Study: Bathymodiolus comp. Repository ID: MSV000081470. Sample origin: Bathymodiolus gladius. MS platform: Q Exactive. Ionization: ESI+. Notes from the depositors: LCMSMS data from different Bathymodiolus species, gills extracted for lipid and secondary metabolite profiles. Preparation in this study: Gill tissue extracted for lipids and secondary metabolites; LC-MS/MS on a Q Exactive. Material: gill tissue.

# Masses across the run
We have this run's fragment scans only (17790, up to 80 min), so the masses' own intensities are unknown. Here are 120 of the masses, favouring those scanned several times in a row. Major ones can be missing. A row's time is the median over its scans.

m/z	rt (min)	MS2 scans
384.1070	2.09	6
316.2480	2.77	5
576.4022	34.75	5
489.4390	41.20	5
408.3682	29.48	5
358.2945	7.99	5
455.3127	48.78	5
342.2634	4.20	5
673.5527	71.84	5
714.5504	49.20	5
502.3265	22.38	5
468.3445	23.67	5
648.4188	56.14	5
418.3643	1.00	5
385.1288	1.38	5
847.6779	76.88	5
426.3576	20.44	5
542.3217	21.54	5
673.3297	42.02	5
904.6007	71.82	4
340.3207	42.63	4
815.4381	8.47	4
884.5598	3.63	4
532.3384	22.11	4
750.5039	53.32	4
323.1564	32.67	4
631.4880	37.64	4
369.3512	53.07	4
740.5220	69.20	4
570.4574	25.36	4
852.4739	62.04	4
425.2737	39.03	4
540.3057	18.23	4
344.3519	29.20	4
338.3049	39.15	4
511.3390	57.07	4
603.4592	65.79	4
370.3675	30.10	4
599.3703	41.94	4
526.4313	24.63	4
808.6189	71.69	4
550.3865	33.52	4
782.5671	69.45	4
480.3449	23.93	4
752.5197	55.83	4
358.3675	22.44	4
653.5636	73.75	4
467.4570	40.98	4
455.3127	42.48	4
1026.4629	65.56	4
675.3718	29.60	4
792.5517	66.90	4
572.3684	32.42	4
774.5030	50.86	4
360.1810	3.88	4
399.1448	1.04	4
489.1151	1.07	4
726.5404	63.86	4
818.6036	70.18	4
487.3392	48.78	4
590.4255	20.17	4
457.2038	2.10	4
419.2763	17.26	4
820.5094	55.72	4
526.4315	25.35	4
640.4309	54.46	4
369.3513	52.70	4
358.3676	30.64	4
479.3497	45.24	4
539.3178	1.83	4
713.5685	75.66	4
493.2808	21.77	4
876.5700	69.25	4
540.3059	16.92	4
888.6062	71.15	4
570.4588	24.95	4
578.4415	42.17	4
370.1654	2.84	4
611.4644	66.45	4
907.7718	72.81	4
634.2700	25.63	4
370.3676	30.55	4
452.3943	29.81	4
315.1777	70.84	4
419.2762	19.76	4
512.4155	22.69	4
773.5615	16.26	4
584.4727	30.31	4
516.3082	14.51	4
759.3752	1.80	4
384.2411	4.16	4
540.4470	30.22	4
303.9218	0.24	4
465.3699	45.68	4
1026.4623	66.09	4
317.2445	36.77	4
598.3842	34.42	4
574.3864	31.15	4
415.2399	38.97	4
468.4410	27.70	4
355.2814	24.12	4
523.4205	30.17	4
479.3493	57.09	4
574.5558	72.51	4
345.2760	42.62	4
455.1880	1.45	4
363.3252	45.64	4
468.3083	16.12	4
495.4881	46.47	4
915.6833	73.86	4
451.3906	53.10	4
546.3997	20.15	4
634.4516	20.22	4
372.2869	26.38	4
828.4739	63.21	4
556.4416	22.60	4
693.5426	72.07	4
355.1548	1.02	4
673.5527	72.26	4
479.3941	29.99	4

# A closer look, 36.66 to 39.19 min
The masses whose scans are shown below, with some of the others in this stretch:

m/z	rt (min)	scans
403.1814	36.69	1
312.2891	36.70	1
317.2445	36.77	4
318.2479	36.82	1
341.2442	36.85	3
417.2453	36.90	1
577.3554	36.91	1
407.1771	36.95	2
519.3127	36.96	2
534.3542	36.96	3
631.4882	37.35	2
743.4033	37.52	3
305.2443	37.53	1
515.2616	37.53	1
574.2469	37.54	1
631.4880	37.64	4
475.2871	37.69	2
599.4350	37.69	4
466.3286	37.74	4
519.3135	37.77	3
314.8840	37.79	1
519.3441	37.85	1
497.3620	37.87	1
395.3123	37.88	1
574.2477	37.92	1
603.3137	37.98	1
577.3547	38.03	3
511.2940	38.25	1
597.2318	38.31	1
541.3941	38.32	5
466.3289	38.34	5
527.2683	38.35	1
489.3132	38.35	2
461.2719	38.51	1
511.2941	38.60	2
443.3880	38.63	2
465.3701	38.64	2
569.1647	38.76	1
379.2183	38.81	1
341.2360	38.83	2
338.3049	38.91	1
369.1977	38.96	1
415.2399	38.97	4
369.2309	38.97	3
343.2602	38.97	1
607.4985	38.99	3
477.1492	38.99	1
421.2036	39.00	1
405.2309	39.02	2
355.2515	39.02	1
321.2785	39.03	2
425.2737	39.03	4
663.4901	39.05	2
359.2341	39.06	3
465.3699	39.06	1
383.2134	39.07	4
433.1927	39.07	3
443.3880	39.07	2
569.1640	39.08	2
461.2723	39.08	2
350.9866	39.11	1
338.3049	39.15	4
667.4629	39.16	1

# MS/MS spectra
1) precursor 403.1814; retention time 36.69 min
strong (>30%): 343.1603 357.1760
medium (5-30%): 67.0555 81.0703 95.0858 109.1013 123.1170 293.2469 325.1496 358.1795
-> Losses from the precursor: CH2O2 to 357.1760, C2H4O2 to 343.1603. Candidate ion formulas, none certain: C15H31O12+ 0.65. Top candidate: [M+H]+ of C15H30O12. Under C15H31O12+: assigned product ions: 357.1760 C14H29O10+, 343.1603 C13H27O10+, 325.1496 C13H25O9+, 123.1170 C9H15+, 109.1013 C8H13+, 95.0858 C7H11+, 81.0703 C6H9+. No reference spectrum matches.

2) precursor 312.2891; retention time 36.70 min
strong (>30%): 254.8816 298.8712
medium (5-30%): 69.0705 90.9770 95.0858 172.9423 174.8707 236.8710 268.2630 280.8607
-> Low-mass fragments fit 95.0858 C7H11+, 69.0705 C5H9+. Formula: undetermined. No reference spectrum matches.

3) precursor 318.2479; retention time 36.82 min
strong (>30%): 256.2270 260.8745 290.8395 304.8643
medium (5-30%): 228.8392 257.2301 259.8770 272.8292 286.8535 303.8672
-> Formula: undetermined. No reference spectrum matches.

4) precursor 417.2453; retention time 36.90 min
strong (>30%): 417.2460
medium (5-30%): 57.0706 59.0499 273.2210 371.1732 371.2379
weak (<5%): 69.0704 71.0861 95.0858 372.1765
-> Low-mass fragments fit 95.0858 C7H11+, 71.0861 C5H11+, 69.0704 C5H9+, 59.0499 C3H7O+. Formula: undetermined. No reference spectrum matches.

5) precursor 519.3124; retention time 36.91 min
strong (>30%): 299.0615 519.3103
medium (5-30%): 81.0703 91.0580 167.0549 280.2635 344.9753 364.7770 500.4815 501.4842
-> Reads as siloxane background ion. A better scan would help confirm this.

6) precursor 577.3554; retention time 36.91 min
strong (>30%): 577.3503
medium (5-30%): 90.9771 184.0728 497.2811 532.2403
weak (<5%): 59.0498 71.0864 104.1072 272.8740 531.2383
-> Low-mass fragments fit 104.1072 C5H14NO+, 59.0498 C3H7O+. Formula: undetermined. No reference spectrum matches.

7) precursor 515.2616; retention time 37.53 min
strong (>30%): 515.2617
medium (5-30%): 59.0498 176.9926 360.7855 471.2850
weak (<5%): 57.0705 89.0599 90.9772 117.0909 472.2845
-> Low-mass fragments fit 117.0909 C6H13O2+, 89.0599 C4H9O2+, 59.0498 C3H7O+, 57.0705 C4H9+. Formula: undetermined. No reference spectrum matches.

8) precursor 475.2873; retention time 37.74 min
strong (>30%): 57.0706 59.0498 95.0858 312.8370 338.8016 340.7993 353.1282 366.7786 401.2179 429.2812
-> Low-mass fragments fit 95.0858 C7H11+, 59.0498 C3H7O+. Formula: undetermined. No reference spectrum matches.

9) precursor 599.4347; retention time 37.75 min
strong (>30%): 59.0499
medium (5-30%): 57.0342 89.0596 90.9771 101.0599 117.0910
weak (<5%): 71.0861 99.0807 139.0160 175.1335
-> Tentatively CC(O)COC(C)COC(C)COC(C)COC(C)COCC(C)OCC(C)OCC(C)OCC(C)OCC(C)O or a related isomer (C30H62O11, [M+H]+).
Peaks:
- 117.0910 C6H13O2+
- 101.0599 C5H9O2+
- 89.0596 C4H9O2+
- 59.0499 C3H7O+
- 57.0342 C3H5O+

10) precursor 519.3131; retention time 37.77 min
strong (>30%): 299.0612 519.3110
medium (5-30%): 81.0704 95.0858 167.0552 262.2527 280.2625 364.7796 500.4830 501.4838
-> Reads as siloxane background ion. A better scan would help confirm this.

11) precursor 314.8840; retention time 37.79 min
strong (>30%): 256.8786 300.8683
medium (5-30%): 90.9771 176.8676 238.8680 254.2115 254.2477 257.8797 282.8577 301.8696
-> Reads as inorganic or metal-containing ion.

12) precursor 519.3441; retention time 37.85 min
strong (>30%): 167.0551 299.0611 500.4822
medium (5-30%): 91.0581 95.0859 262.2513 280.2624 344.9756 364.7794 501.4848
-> Reads as siloxane background ion. A better scan would help confirm this.

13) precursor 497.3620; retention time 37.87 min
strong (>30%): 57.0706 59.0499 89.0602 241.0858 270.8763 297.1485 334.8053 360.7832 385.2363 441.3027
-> Low-mass fragments fit 89.0602 C4H9O2+. Formula: undetermined. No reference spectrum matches.

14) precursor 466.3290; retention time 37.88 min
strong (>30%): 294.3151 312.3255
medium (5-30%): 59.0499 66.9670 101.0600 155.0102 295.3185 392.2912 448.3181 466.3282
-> Ion formula C23H49NO6P+; adduct and structure open.

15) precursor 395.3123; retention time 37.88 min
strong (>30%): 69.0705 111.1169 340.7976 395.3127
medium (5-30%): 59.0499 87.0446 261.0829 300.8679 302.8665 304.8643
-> Low-mass fragments fit 111.1169 C8H15+, 87.0446 C4H7O2+, 69.0705 C5H9+. Formula: undetermined. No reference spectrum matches.

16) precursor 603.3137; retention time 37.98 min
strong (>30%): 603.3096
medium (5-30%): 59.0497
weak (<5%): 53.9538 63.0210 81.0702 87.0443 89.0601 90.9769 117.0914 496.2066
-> Low-mass fragments fit 117.0914 C6H13O2+, 89.0601 C4H9O2+, 87.0443 C4H7O2+, 81.0702 C6H9+, 59.0497 C3H7O+. Formula: undetermined. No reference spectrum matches.

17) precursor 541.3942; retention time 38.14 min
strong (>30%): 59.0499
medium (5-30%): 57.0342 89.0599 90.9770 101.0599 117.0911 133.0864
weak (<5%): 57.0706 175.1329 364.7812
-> [M+H]+ of C27H56O10; best candidate, uncertain: PPG (9), CC(O)COC(C)COC(C)COC(C)COC(C)COC(C)COC(C)COC(C)COC(C)CO.
Peaks:
- 133.0864 C6H13O3+
- 117.0911 C6H13O2+
- 101.0599 C5H9O2+
- 89.0599 C4H9O2+
- 59.0499 C3H7O+
- 57.0342 C3H5O+
Chance of each structure for C27H56O10 [M+H]+:
- 0.62 PPG (9), CC(O)COC(C)COC(C)COC(C)COC(C)COC(C)COC(C)COC(C)COC(C)CO
- 0.38 something else

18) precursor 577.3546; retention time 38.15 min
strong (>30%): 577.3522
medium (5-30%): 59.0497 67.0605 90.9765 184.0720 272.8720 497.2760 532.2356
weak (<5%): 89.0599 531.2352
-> Low-mass fragments fit 89.0599 C4H9O2+, 59.0497 C3H7O+. Formula: undetermined. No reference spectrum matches.

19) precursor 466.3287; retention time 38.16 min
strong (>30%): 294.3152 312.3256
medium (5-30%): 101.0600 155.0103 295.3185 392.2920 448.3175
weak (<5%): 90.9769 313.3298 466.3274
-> Ion formula C23H49NO6P+; adduct and structure open.

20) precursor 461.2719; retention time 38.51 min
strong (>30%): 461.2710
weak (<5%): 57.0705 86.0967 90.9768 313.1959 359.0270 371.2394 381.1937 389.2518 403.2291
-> Low-mass fragments fit 86.0967 C5H12N+, 57.0705 C4H9+. Formula: undetermined. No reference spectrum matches.

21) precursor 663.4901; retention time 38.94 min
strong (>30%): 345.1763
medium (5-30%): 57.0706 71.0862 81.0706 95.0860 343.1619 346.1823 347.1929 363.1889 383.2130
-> Low-mass fragments fit 95.0860 C7H11+, 81.0706 C6H9+, 71.0862 C5H11+. Formula: undetermined. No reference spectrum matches.

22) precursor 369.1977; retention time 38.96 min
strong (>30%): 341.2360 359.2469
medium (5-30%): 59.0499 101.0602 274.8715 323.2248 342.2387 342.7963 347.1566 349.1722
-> Low-mass fragments fit 101.0602 C5H9O2+. Formula: undetermined. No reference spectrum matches.

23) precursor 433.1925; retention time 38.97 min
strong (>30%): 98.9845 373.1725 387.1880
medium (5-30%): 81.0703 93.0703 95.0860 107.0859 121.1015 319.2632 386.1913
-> Losses from the precursor: CH2O2 to 387.1880, C2H4O2 to 373.1725. Low-mass fragments fit 121.1015 C9H13+, 107.0859 C8H11+, 95.0860 C7H11+, 93.0703 C7H9+, 81.0703 C6H9+. Formula: undetermined. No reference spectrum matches.

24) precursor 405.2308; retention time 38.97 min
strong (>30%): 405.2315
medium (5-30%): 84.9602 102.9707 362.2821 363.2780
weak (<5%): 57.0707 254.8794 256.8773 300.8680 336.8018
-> Formula: undetermined. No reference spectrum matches.

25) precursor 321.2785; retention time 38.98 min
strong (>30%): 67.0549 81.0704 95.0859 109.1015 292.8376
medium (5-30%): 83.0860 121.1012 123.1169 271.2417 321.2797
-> A weak lead: FA 20:2;O methyl ester, C21H38O3, [M+H-H2O]+.
Peaks:
- 321.2797 precursor
- 123.1169 C9H15+ loss of C12H22O2
- 121.1012 C9H13+
- 109.1015 C8H13+
- 95.0859 C7H11+
- 83.0860 C6H11+
- 81.0704 C6H9+
- 67.0549 C5H7+

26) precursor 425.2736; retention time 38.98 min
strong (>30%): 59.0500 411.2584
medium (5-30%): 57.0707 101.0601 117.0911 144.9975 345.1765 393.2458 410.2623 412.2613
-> Low-mass fragments fit 117.0911 C6H13O2+, 101.0601 C5H9O2+. Formula: undetermined. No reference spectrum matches.

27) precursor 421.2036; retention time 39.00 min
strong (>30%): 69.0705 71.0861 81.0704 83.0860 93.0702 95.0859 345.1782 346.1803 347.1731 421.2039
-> Low-mass fragments fit 95.0859 C7H11+, 93.0702 C7H9+, 83.0860 C6H11+, 81.0704 C6H9+, 71.0861 C5H11+, 69.0705 C5H9+. Formula: undetermined. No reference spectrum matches.

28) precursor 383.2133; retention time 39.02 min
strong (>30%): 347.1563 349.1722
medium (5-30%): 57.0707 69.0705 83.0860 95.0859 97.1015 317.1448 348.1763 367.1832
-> Losses from the precursor: H2O + NH3 to 348.1763. Low-mass fragments fit 97.1015 C7H13+, 95.0859 C7H11+, 83.0860 C6H11+, 69.0705 C5H9+. Formula: undetermined. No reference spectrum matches.

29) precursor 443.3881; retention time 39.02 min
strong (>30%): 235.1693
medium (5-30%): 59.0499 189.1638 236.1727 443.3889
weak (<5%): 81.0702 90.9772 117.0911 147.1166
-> Ion formula probably C30H51O2+.
Peaks:
- 443.3889 precursor
- 235.1693 C15H23O2+
- 189.1638 C14H21+
- 59.0499 C3H7O+

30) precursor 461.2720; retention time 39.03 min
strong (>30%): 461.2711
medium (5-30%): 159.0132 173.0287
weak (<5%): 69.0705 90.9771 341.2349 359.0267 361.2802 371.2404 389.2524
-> Low-mass fragments fit 69.0705 C5H9+. Formula: undetermined. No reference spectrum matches.

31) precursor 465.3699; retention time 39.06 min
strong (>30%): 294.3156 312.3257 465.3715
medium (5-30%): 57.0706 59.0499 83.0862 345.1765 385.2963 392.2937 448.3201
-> Low-mass fragments fit 83.0862 C6H11+. Formula: undetermined. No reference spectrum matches.

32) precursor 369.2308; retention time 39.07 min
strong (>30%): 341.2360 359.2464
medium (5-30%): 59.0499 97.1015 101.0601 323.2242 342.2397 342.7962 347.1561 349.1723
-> Losses from the precursor: CO to 341.2360. Low-mass fragments fit 101.0601 C5H9O2+, 97.1015 C7H13+. Formula: undetermined. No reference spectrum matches.

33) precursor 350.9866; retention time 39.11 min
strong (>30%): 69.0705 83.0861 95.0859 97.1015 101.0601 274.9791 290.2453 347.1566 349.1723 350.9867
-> Low-mass fragments fit 101.0601 C5H9O2+, 97.1015 C7H13+, 95.0859 C7H11+, 83.0861 C6H11+, 69.0705 C5H9+. Formula: undetermined. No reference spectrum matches.

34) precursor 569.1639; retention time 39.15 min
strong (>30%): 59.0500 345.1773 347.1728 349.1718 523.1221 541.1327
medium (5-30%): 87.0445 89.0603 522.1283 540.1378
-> Low-mass fragments fit 89.0603 C4H9O2+, 87.0445 C4H7O2+. Formula: undetermined. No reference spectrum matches.

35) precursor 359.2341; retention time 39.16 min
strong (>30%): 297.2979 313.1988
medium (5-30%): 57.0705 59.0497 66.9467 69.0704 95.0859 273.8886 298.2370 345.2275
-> Ion formula probably C21H36KO2+. Another ion of the same compound would help confirm this.

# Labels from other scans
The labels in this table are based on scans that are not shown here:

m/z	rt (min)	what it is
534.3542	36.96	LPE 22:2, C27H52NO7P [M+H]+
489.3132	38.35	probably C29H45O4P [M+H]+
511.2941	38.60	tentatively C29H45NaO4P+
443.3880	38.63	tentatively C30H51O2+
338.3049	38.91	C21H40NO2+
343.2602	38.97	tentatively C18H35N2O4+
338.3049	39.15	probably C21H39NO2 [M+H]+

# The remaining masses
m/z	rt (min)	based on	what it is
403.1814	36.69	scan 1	unassigned
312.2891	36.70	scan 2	unassigned
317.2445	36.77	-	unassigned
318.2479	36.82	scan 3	unassigned
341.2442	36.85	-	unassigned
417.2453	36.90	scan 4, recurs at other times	unassigned (perhaps background, or a peak's tail)
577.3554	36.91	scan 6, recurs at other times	unassigned (perhaps background, or a peak's tail)
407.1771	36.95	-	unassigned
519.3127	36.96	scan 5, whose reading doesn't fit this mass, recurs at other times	unassigned (perhaps background, or a peak's tail)
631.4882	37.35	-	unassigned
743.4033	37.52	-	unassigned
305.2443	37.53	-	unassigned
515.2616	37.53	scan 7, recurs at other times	unassigned (perhaps background, or a peak's tail)
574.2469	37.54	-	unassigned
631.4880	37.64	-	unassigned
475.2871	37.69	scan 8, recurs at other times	unassigned (perhaps background, or a peak's tail)
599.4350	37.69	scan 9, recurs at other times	tentatively CC(O)COC(C)COC(C)COC(C)COC(C)COCC(C)OCC(C)OCC(C)OCC(C)OCC(C)O or an isomer, C30H62O11 [M+H]+, usually a lab contaminant (perhaps background, or a peak's tail)
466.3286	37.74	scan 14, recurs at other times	probably C23H49NO6P+ (perhaps background, or a peak's tail)
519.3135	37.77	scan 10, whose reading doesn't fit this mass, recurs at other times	unassigned (perhaps background, or a peak's tail)
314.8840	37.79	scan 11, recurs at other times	probably an inorganic or metal-containing ion (perhaps background, or a peak's tail)
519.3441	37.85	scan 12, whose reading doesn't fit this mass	unassigned
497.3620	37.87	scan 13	unassigned
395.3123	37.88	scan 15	unassigned
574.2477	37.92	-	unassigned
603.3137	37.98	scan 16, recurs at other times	unassigned (perhaps background, or a peak's tail)
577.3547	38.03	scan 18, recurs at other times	unassigned (perhaps background, or a peak's tail)
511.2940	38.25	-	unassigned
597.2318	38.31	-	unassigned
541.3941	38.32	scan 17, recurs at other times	tentatively PPG (9), C27H56O10 [M+H]+, usually a lab contaminant (perhaps background, or a peak's tail)
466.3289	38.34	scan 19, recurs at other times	probably C23H49NO6P+ (perhaps background, or a peak's tail)
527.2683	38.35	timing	probably [M+K]+ of the molecule that gives 489.3132 (C29H45O4P)
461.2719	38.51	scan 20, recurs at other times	unassigned (perhaps background, or a peak's tail)
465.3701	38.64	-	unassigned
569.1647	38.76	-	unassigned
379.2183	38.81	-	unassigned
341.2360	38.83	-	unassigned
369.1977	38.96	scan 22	unassigned
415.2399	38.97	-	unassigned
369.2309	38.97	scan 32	unassigned
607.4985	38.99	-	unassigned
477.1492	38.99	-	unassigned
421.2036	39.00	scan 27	unassigned
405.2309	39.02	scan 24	unassigned
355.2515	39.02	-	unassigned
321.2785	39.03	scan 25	tentatively FA 20:2;O methyl ester, C21H38O3 [M+H-H2O]+
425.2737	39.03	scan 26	unassigned
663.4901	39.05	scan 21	unassigned
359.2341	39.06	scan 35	tentatively C21H36KO2+
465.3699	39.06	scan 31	unassigned
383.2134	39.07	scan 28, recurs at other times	unassigned (perhaps background, or a peak's tail)
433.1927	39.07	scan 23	unassigned
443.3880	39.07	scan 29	tentatively C30H51O2+
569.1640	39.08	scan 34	unassigned
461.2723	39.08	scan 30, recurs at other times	unassigned (perhaps background, or a peak's tail)
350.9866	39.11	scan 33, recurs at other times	unassigned (perhaps background, or a peak's tail)
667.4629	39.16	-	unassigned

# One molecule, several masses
- At 38.35 min, 2 masses probably come from one molecule, C29H45O4P: 489.3132 [M+H]+ and 527.2683 [M+K]+.